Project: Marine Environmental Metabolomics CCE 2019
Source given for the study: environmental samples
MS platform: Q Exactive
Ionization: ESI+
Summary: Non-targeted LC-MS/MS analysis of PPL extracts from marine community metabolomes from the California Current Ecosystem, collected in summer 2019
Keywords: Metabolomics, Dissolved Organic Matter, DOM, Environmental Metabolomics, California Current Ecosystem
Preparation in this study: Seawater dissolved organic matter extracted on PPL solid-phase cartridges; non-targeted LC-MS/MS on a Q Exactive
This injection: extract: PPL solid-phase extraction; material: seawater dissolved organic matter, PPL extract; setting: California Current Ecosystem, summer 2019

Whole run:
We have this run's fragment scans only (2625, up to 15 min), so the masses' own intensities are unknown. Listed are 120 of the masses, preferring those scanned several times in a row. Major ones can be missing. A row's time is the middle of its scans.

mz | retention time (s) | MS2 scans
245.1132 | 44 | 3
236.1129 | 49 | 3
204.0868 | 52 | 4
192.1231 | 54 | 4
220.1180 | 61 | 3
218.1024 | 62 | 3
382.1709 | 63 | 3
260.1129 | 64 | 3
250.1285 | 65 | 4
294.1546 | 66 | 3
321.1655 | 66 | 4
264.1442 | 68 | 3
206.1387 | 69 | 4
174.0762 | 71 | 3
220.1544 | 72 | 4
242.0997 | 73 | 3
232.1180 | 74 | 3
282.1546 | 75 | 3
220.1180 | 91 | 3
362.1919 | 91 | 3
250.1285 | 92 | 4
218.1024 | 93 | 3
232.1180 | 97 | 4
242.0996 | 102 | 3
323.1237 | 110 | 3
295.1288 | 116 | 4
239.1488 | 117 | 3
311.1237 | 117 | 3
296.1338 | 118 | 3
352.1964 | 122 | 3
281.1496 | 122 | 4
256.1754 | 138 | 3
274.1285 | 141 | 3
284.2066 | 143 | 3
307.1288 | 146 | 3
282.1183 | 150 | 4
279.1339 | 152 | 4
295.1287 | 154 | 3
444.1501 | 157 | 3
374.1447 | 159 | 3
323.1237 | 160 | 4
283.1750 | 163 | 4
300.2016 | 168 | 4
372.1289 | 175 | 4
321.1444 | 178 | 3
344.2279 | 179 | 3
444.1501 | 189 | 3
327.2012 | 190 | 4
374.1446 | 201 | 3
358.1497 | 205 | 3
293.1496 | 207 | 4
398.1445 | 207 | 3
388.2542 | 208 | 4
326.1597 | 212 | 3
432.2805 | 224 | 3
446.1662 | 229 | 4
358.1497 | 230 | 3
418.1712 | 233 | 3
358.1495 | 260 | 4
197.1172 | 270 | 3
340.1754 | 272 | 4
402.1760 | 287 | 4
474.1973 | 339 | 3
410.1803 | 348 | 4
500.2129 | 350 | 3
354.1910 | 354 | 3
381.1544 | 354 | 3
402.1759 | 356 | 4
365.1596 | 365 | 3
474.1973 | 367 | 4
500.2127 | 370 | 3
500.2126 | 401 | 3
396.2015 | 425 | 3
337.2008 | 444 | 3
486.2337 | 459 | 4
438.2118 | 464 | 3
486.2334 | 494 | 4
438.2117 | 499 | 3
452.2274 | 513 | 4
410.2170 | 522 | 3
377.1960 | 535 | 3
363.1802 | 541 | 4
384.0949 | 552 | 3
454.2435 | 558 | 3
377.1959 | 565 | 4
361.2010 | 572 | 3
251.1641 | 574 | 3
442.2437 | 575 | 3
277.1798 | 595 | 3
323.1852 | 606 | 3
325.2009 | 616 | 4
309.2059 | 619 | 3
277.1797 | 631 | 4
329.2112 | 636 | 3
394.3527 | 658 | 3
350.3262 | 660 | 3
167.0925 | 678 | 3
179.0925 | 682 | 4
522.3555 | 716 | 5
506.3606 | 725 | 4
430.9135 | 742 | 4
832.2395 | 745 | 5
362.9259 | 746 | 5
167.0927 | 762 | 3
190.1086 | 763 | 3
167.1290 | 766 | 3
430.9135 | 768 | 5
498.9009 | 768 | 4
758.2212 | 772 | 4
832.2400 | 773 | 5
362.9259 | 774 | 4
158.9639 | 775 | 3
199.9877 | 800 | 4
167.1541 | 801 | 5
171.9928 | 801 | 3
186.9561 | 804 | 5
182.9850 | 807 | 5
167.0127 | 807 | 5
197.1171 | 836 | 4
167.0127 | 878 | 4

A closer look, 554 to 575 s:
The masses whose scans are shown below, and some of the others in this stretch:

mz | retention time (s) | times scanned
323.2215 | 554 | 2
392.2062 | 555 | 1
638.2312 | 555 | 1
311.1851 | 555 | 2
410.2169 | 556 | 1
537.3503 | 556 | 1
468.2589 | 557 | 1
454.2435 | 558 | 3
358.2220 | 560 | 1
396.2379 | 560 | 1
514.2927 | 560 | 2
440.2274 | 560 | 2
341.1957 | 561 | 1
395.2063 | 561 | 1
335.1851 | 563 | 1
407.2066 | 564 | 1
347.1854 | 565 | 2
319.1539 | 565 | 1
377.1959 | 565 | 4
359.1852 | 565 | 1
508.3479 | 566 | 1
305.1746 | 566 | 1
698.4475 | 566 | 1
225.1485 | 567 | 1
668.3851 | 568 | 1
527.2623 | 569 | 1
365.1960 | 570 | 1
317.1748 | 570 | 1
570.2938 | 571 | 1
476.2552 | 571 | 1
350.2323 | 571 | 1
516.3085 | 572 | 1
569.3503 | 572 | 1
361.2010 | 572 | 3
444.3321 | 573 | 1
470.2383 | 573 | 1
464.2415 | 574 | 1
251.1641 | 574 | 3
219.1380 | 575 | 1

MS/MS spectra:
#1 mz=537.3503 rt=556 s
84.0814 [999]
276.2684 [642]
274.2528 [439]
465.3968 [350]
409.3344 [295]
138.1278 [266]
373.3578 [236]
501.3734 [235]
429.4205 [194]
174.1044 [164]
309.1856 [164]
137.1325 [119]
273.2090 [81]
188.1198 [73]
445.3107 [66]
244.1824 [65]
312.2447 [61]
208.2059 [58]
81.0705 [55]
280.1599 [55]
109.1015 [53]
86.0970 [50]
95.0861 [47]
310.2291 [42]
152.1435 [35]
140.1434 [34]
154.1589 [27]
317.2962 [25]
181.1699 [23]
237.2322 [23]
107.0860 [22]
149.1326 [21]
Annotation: Low-mass fragments fit 138.1278 C9H16N+, 137.1325 C10H17+, 109.1015 C8H13+, 84.0814 C5H10N+, 81.0705 C6H9+.

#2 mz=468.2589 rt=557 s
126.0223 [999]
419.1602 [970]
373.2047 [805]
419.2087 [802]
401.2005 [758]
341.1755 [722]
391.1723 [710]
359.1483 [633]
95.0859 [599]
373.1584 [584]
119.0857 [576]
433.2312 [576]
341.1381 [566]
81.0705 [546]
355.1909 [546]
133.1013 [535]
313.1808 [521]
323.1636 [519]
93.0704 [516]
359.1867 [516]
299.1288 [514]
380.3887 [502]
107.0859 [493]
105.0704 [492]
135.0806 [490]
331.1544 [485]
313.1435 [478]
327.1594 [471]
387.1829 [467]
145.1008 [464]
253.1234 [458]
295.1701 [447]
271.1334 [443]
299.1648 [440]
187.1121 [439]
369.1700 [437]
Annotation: Composition C24H38NO8+; not identified further. A better scan would help confirm this.

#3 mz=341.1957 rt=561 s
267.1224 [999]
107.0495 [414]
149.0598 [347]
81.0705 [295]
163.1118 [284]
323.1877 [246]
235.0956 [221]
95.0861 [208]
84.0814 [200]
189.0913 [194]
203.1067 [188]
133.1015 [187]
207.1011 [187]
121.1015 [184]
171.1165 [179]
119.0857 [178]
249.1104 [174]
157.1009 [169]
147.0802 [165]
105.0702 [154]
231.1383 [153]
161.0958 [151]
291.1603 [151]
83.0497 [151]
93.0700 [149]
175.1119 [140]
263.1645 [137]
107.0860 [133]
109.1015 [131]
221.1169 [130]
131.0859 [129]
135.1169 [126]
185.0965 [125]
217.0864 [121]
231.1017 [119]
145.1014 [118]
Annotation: Low-mass fragments fit 163.1118 C11H15O+, 145.1014 C11H13+, 135.1169 C10H15+, 133.1015 C10H13+, 131.0859 C10H11+, 121.1015 C9H13+, 119.0857 C9H11+, 109.1015 C8H13+, 107.0860 C8H11+, 107.0495 C7H7O+, 105.0702 C8H9+, 95.0861 C7H11+, 93.0700 C7H9+, 84.0814 C5H10N+, 83.0497 C5H7O+, 81.0705 C6H9+.

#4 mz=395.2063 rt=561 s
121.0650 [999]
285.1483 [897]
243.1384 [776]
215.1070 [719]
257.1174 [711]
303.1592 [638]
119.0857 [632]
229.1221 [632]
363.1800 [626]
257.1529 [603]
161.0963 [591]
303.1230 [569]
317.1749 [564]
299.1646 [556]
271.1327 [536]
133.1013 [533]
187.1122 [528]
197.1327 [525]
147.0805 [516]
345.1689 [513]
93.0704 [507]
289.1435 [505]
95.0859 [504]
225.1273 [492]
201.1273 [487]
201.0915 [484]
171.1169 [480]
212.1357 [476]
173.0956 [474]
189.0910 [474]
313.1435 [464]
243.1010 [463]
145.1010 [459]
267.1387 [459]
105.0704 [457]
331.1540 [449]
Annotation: Tentative composition C21H31O7+.
Peaks:
  363.1800: C20H27O6+ (CH4O lost)
  331.1540: C19H23O5+
  317.1749: C19H25O4+ (C2H6O3 lost)
  313.1435: C19H21O4+
  303.1592: C18H23O4+ (C3H8O3 lost)
  299.1646: C19H23O3+
  289.1435: C17H21O4+ (C4H10O3 lost)
  285.1483: C18H21O3+
  267.1387: C18H19O2+
  243.1384: C16H19O2+ (C5H12O5 lost)
  229.1221: C15H17O2+ (C6H14O5 lost)
  215.1070: C14H15O2+ (C7H16O5 lost)
  201.1273: C14H17O+ (C7H14O6 lost)
  201.0915: C13H13O2+ (C8H18O5 lost)
  197.1327: C15H17+ (C6H14O7 lost)
  189.0910: C12H13O2+
  187.1122: C13H15O+
  173.0956: C12H13O+
  171.1169: C13H15+
  161.0963: C11H13O+
  147.0805: C10H11O+
  145.1010: C11H13+
  133.1013: C10H13+
  121.0650: C8H9O+
  119.0857: C9H11+
  105.0704: C8H9+
  95.0859: C7H11+
  93.0704: C7H9+

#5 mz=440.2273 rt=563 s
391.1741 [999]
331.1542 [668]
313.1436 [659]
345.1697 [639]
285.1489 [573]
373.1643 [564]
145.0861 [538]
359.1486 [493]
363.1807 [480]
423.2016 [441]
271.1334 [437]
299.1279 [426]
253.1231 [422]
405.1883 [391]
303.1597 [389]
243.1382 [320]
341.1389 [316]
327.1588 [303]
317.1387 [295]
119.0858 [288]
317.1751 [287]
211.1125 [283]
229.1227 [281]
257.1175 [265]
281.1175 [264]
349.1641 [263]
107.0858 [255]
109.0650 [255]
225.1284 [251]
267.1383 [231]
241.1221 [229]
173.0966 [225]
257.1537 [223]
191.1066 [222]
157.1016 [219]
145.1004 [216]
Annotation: Likely formula C22H30O8 ([M+NH4]+, ion C22H34NO8+).
Peaks:
  423.2016: C22H31O8+ (NH3 lost)
  373.1643: C21H25O6+
  363.1807: C20H27O6+ (C2H7NO2 lost)
  359.1486: C20H23O6+
  345.1697: C20H25O5+
  341.1389: C20H21O5+
  331.1542: C19H23O5+
  317.1751: C19H25O4+ (C3H9NO4 lost)
  313.1436: C19H21O4+
  303.1597: C18H23O4+ (C4H11NO4 lost)
  257.1537: C17H21O2+ (C5H13NO6 lost)
  243.1382: C16H19O2+ (C6H15NO6 lost)
  241.1221: C16H17O2+
  229.1227: C15H17O2+
  225.1284: C16H17O+
  211.1125: C15H15O+
  191.1066: C12H15O2+
  173.0966: C12H13O+
  157.1016: C12H13+
  145.0861: C7H13O3+
  119.0858: C9H11+
  109.0650: C7H9O+
  107.0858: C8H11+

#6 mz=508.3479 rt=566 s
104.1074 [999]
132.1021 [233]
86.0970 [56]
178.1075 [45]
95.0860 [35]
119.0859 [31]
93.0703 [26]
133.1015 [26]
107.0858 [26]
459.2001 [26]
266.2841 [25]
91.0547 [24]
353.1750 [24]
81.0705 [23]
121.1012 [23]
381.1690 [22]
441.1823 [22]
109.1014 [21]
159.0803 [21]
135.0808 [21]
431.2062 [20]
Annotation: Low-mass fragments fit 132.1021 C6H14NO2+, 104.1074 C5H14NO+, 86.0970 C5H12N+. Formula candidates: C25H50NO9+ 0.78.

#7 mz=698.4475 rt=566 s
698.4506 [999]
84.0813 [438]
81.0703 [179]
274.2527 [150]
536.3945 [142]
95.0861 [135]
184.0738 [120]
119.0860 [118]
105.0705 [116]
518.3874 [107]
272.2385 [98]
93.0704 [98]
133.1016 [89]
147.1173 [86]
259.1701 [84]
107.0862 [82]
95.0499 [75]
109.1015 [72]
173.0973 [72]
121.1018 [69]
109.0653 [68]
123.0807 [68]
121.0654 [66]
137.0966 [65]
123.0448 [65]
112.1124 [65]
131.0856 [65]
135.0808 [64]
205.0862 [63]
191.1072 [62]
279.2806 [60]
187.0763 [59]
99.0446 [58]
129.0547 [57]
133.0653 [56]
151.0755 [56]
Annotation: Tentative composition C37H64NO11+. A better scan would help confirm this.
Structure candidates for C37H60O11 [M+NH4]+, most likely first:
  CC(=O)OC(C1CC(C)C2C(O)(O1)C(O)C1(C)C3CCC4C(C)(C)C(OC5OCC(O)C(O)C5O)CCC45CC35CCC21C)C(C)(C)O 0.10
  something else 0.90
Peaks:
  698.4506: C37H64NO11+ (precursor)
  536.3945: C31H54NO6+ (C6H10O5 lost)
  274.2527: C19H32N+
  272.2385: C19H30N+
  259.1701: C17H23O2+
  205.0862: C12H13O3+
  191.1072: C12H15O2+
  187.0763: C12H11O2+
  173.0973: C12H13O+
  151.0755: C9H11O2+
  147.1173: C11H15+
  137.0966: C9H13O+
  135.0808: C9H11O+
  133.1016: C10H13+
  133.0653: C9H9O+
  131.0856: C10H11+
  129.0547: C6H9O3+
  123.0807: C8H11O+
  123.0448: C7H7O2+
  121.1018: C9H13+
  121.0654: C8H9O+
  119.0860: C9H11+
  112.1124: C7H14N+
  109.1015: C8H13+
  109.0653: C7H9O+
  107.0862: C8H11+
  105.0705: C8H9+
  99.0446: C5H7O2+
  95.0861: C7H11+
  95.0499: C6H7O+
  93.0704: C7H9+
  84.0813: C5H10N+
  81.0703: C6H9+

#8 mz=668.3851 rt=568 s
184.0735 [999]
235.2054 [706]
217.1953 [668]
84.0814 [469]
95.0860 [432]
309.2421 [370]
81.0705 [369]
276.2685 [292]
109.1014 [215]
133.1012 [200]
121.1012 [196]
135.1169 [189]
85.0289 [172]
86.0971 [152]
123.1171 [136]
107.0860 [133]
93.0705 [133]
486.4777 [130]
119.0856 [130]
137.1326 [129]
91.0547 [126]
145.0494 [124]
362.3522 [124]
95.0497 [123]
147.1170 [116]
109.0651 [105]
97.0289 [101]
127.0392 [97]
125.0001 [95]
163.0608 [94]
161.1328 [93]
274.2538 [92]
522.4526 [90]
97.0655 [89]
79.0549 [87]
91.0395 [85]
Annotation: Low-mass fragments fit 163.0608 C6H11O5+, 161.1328 C12H17+, 147.1170 C11H15+, 137.1326 C10H17+, 135.1169 C10H15+, 133.1012 C10H13+, 127.0392 C6H7O3+, 123.1171 C9H15+, 121.1012 C9H13+, 119.0856 C9H11+, 109.1014 C8H13+, 109.0651 C7H9O+, 107.0860 C8H11+, 97.0655 C6H9O+, 97.0289 C5H5O2+, 95.0860 C7H11+, 95.0497 C6H7O+, 93.0705 C7H9+, 91.0547 C7H7+, 91.0395 C3H7O3+, 86.0971 C5H12N+, 85.0289 C4H5O2+, 84.0814 C5H10N+, 81.0705 C6H9+, 79.0549 C6H7+.

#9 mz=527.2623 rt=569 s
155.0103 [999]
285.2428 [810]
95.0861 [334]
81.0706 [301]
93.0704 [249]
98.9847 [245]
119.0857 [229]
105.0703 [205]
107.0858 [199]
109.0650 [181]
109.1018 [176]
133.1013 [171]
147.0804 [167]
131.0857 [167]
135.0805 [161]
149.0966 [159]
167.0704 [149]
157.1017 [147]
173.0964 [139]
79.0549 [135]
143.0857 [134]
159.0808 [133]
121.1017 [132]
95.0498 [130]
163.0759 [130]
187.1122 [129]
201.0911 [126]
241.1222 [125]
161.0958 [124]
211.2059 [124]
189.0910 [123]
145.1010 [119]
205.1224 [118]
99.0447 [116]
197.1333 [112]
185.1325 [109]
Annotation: Probably LPI 14:0, C23H45O12P, as [M+H-H2O]+.
Peaks:
  285.2428: C17H33O3+
  241.1222: C16H17O2+
  211.2059: C14H27O+
  205.1224: C13H17O2+
  201.0911: C13H13O2+
  197.1333: C15H17+
  189.0910: C12H13O2+
  187.1122: C13H15O+
  185.1325: C14H17+
  173.0964: C12H13O+
  167.0704: C9H11O3+
  163.0759: C10H11O2+
  161.0958: C11H13O+
  159.0808: C11H11O+
  157.1017: C12H13+
  155.0103: C3H8O5P+
  149.0966: C10H13O+
  147.0804: C10H11O+
  145.1010: C11H13+
  143.0857: C11H11+
  135.0805: C9H11O+
  133.1013: C10H13+
  131.0857: C10H11+
  121.1017: C9H13+
  119.0857: C9H11+
  109.1018: C8H13+
  109.0650: C7H9O+
  107.0858: C8H11+
  105.0703: C8H9+
  99.0447: C5H7O2+
  98.9847: H4O4P+
  95.0861: C7H11+
  95.0498: C6H7O+
  93.0704: C7H9+
  81.0706: C6H9+
  79.0549: C6H7+

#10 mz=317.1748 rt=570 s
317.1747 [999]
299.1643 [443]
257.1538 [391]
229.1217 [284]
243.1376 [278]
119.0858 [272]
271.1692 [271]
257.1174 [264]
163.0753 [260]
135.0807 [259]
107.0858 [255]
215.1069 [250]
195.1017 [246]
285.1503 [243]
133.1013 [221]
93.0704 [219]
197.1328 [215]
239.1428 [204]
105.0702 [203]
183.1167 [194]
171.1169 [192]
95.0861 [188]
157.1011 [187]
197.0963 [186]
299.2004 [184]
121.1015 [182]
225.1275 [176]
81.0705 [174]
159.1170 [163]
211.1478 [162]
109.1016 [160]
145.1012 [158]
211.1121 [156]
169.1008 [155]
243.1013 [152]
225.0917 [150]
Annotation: Likely formula C19H24O4 ([M+H]+, ion C19H25O4+).
Peaks:
  317.1747: C19H25O4+ (precursor)
  299.1643: C19H23O3+ (H2O lost)
  285.1503: C18H21O3+ (CH4O lost)
  271.1692: C18H23O2+ (CH2O2 lost)
  257.1538: C17H21O2+ (C2H4O2 lost)
  257.1174: C16H17O3+ (C3H8O lost)
  243.1376: C16H19O2+ (C3H6O2 lost)
  243.1013: C15H15O3+ (C4H10O lost)
  239.1428: C17H19O+ (C2H6O3 lost)
  225.1275: C16H17O+ (C3H8O3 lost)
  215.1069: C14H15O2+ (C5H10O2 lost)
  211.1478: C16H19+ (C3H6O4 lost)
  211.1121: C15H15O+ (C4H10O3 lost)
  197.1328: C15H17+ (C4H8O4 lost)
  197.0963: C14H13O+ (C5H12O3 lost)
  195.1017: C11H15O3+ (C8H10O lost)
  183.1167: C14H15+ (C5H10O4 lost)
  171.1169: C13H15+ (C6H10O4 lost)
  169.1008: C13H13+ (C6H12O4 lost)
  163.0753: C10H11O2+ (C9H14O2 lost)
  159.1170: C12H15+ (C7H10O4 lost)
  157.1011: C12H13+ (C7H12O4 lost)
  145.1012: C11H13+ (C8H12O4 lost)
  135.0807: C9H11O+ (C10H14O3 lost)
  133.1013: C10H13+ (C9H12O4 lost)
  121.1015: C9H13+ (C10H12O4 lost)
  119.0858: C9H11+ (C10H14O4 lost)
  109.1016: C8H13+
  107.0858: C8H11+
  105.0702: C8H9+
  95.0861: C7H11+
  93.0704: C7H9+
  81.0705: C6H9+

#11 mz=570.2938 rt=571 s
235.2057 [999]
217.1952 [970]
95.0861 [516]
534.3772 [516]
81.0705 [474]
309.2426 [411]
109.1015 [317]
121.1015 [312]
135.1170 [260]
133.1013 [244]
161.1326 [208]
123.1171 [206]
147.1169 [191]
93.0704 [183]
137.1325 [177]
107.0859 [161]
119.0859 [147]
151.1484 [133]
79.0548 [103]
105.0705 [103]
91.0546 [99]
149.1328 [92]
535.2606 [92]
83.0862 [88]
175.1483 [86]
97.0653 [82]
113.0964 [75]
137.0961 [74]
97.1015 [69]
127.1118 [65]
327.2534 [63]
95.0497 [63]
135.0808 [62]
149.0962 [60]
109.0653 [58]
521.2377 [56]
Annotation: Likely formula C25H44O11S ([M+NH4]+, ion C25H48NO11S+).
Peaks:
  327.2534: C19H35O4+
  309.2426: C19H33O3+
  235.2057: C16H27O+
  217.1952: C16H25+
  175.1483: C13H19+
  161.1326: C12H17+
  151.1484: C11H19+
  149.1328: C11H17+
  149.0962: C10H13O+
  147.1169: C11H15+
  137.1325: C10H17+
  137.0961: C9H13O+
  135.1170: C10H15+
  135.0808: C9H11O+
  133.1013: C10H13+
  127.1118: C8H15O+
  123.1171: C9H15+
  121.1015: C9H13+
  119.0859: C9H11+
  113.0964: C7H13O+
  109.1015: C8H13+
  109.0653: C7H9O+
  107.0859: C8H11+
  105.0705: C8H9+
  97.1015: C7H13+
  97.0653: C6H9O+
  95.0861: C7H11+
  95.0497: C6H7O+
  93.0704: C7H9+
  91.0546: C7H7+
  83.0862: C6H11+
  81.0705: C6H9+
  79.0548: C6H7+

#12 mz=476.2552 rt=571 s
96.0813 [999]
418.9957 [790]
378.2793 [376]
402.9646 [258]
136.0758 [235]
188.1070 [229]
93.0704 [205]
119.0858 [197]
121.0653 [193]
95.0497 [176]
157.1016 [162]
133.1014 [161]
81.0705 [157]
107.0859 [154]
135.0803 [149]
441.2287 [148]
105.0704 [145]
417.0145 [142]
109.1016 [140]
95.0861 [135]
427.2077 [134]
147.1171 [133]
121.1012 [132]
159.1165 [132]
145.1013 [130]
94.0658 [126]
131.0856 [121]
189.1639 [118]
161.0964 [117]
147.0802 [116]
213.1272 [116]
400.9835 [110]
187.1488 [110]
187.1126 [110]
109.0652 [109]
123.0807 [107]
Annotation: Losses from the precursor: H3PO4 to 378.2793. Low-mass fragments fit 157.1016 C12H13+, 147.1171 C11H15+, 145.1013 C11H13+, 136.0758 C8H10NO+, 135.0803 C9H11O+, 133.1014 C10H13+, 131.0856 C10H11+, 123.0807 C8H11O+, 121.1012 C9H13+, 121.0653 C8H9O+, 119.0858 C9H11+, 109.1016 C8H13+, 109.0652 C7H9O+, 107.0859 C8H11+, 105.0704 C8H9+, 96.0813 C6H10N+, 95.0861 C7H11+, 95.0497 C6H7O+, 94.0658 C6H8N+, 93.0704 C7H9+, 81.0705 C6H9+.

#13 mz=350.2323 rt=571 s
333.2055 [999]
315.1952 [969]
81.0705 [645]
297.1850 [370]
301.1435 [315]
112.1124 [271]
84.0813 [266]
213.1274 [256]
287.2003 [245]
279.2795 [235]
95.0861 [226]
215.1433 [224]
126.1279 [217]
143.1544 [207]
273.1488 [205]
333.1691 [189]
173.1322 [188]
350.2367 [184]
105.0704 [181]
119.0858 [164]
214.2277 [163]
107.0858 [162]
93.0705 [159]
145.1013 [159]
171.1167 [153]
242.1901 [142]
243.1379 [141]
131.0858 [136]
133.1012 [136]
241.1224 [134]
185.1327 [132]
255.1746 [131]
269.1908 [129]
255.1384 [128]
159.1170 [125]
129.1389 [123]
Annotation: Composition C20H32NO4+; not identified further.
Peaks:
  350.2367: C20H32NO4+ (precursor)
  297.1850: C20H25O2+ (2 H2O + NH3 lost)
  273.1488: C17H21O3+
  269.1908: C19H25O+
  255.1746: C18H23O+
  255.1384: C17H19O2+
  242.1901: C17H24N+ (C3H8O4 lost)
  215.1433: C15H19O+ (C5H13NO3 lost)
  185.1327: C14H17+ (C6H15NO4 lost)
  173.1322: C13H17+ (C7H15NO4 lost)
  171.1167: C13H15+ (C7H17NO4 lost)
  159.1170: C12H15+ (C8H17NO4 lost)
  145.1013: C11H13+
  133.1012: C10H13+
  131.0858: C10H11+
  119.0858: C9H11+
  107.0858: C8H11+
  105.0704: C8H9+
  95.0861: C7H11+
  93.0705: C7H9+
  81.0705: C6H9+

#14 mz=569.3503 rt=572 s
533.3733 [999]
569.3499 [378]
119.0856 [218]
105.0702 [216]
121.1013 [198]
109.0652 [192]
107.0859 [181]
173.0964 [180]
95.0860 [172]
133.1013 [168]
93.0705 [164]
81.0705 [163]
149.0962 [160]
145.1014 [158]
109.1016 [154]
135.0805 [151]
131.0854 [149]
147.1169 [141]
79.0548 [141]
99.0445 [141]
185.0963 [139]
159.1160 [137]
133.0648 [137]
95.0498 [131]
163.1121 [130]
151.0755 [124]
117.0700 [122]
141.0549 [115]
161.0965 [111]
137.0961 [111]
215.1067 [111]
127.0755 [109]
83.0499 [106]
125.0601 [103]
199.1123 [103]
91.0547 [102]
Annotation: Low-mass fragments fit 163.1121 C11H15O+, 149.0962 C10H13O+, 147.1169 C11H15+, 145.1014 C11H13+, 141.0549 C7H9O3+, 137.0961 C9H13O+, 135.0805 C9H11O+, 133.1013 C10H13+, 133.0648 C9H9O+, 131.0854 C10H11+, 127.0755 C7H11O2+, 125.0601 C7H9O2+, 121.1013 C9H13+, 119.0856 C9H11+, 117.0700 C9H9+, 109.1016 C8H13+, 109.0652 C7H9O+, 107.0859 C8H11+, 105.0702 C8H9+, 99.0445 C5H7O2+, 95.0860 C7H11+, 95.0498 C6H7O+, 93.0705 C7H9+, 91.0547 C7H7+, 83.0499 C5H7O+, 81.0705 C6H9+, 79.0548 C6H7+.

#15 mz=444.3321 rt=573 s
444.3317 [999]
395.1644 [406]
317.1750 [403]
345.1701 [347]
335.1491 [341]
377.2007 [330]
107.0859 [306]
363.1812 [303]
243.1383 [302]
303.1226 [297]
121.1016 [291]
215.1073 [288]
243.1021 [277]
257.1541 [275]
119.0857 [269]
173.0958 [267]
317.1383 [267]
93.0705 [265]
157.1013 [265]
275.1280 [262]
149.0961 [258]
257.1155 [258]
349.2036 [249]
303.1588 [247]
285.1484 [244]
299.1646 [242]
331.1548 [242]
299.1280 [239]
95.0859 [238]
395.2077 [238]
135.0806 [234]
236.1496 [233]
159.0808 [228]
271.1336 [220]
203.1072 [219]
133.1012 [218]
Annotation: Tentative composition C24H46NO6+.

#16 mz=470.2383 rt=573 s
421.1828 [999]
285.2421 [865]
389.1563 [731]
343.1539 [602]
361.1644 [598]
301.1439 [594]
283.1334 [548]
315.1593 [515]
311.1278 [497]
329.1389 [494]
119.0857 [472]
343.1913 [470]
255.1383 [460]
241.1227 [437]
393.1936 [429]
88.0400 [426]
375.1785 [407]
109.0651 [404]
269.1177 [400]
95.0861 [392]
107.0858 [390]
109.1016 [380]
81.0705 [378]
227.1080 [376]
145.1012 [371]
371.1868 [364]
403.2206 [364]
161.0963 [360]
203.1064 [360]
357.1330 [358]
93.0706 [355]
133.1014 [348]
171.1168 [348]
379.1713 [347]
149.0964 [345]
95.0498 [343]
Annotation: Composition C23H36NO9+; not identified further.
Peaks:
  403.2206: C19H33NO8+•
  371.1868: C22H27O5+
  361.1644: C20H25O6+
  357.1330: C20H21O6+
  343.1913: C21H27O4+
  343.1539: C20H23O5+
  255.1383: C17H19O2+
  241.1227: C16H17O2+
  227.1080: C15H15O2+
  203.1064: C13H15O2+
  171.1168: C13H15+
  161.0963: C11H13O+
  149.0964: C10H13O+
  145.1012: C11H13+
  133.1014: C10H13+
  119.0857: C9H11+
  109.1016: C8H13+
  109.0651: C7H9O+
  107.0858: C8H11+
  95.0861: C7H11+
  95.0498: C6H7O+
  93.0706: C7H9+
  81.0705: C6H9+

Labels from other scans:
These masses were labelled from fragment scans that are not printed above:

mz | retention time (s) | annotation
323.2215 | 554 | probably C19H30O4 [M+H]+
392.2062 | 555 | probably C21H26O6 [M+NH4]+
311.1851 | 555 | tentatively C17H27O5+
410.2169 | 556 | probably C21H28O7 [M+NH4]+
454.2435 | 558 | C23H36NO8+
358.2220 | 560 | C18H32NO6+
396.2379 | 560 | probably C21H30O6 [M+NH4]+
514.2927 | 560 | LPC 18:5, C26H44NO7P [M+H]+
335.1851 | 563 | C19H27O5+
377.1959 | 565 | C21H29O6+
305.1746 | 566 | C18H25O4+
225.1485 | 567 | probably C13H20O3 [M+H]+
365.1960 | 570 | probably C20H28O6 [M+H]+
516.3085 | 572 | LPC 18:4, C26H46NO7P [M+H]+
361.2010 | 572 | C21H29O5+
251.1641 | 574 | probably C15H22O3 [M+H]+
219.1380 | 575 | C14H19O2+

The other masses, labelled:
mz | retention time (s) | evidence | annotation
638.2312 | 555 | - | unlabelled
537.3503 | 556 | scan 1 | unlabelled
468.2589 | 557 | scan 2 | probably C24H38NO8+
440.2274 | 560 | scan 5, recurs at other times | probably C22H30O8 [M+NH4]+ (perhaps background, or a peak's tail)
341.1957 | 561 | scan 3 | unlabelled
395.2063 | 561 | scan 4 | tentatively C21H31O7+
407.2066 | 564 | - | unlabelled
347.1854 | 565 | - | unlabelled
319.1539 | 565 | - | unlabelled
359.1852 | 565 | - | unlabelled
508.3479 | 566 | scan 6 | unlabelled
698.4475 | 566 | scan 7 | tentatively C37H64NO11+
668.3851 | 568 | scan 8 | unlabelled
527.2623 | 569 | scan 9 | likely LPI 14:0, C23H45O12P [M+H-H2O]+
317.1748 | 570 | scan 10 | probably C19H24O4 [M+H]+
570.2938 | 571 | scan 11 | probably C25H44O11S [M+NH4]+
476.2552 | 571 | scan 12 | unlabelled
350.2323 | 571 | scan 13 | C20H32NO4+
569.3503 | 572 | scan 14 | unlabelled
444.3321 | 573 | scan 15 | tentatively C24H46NO6+
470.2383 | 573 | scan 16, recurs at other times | C23H36NO9+ (perhaps background, or a peak's tail)
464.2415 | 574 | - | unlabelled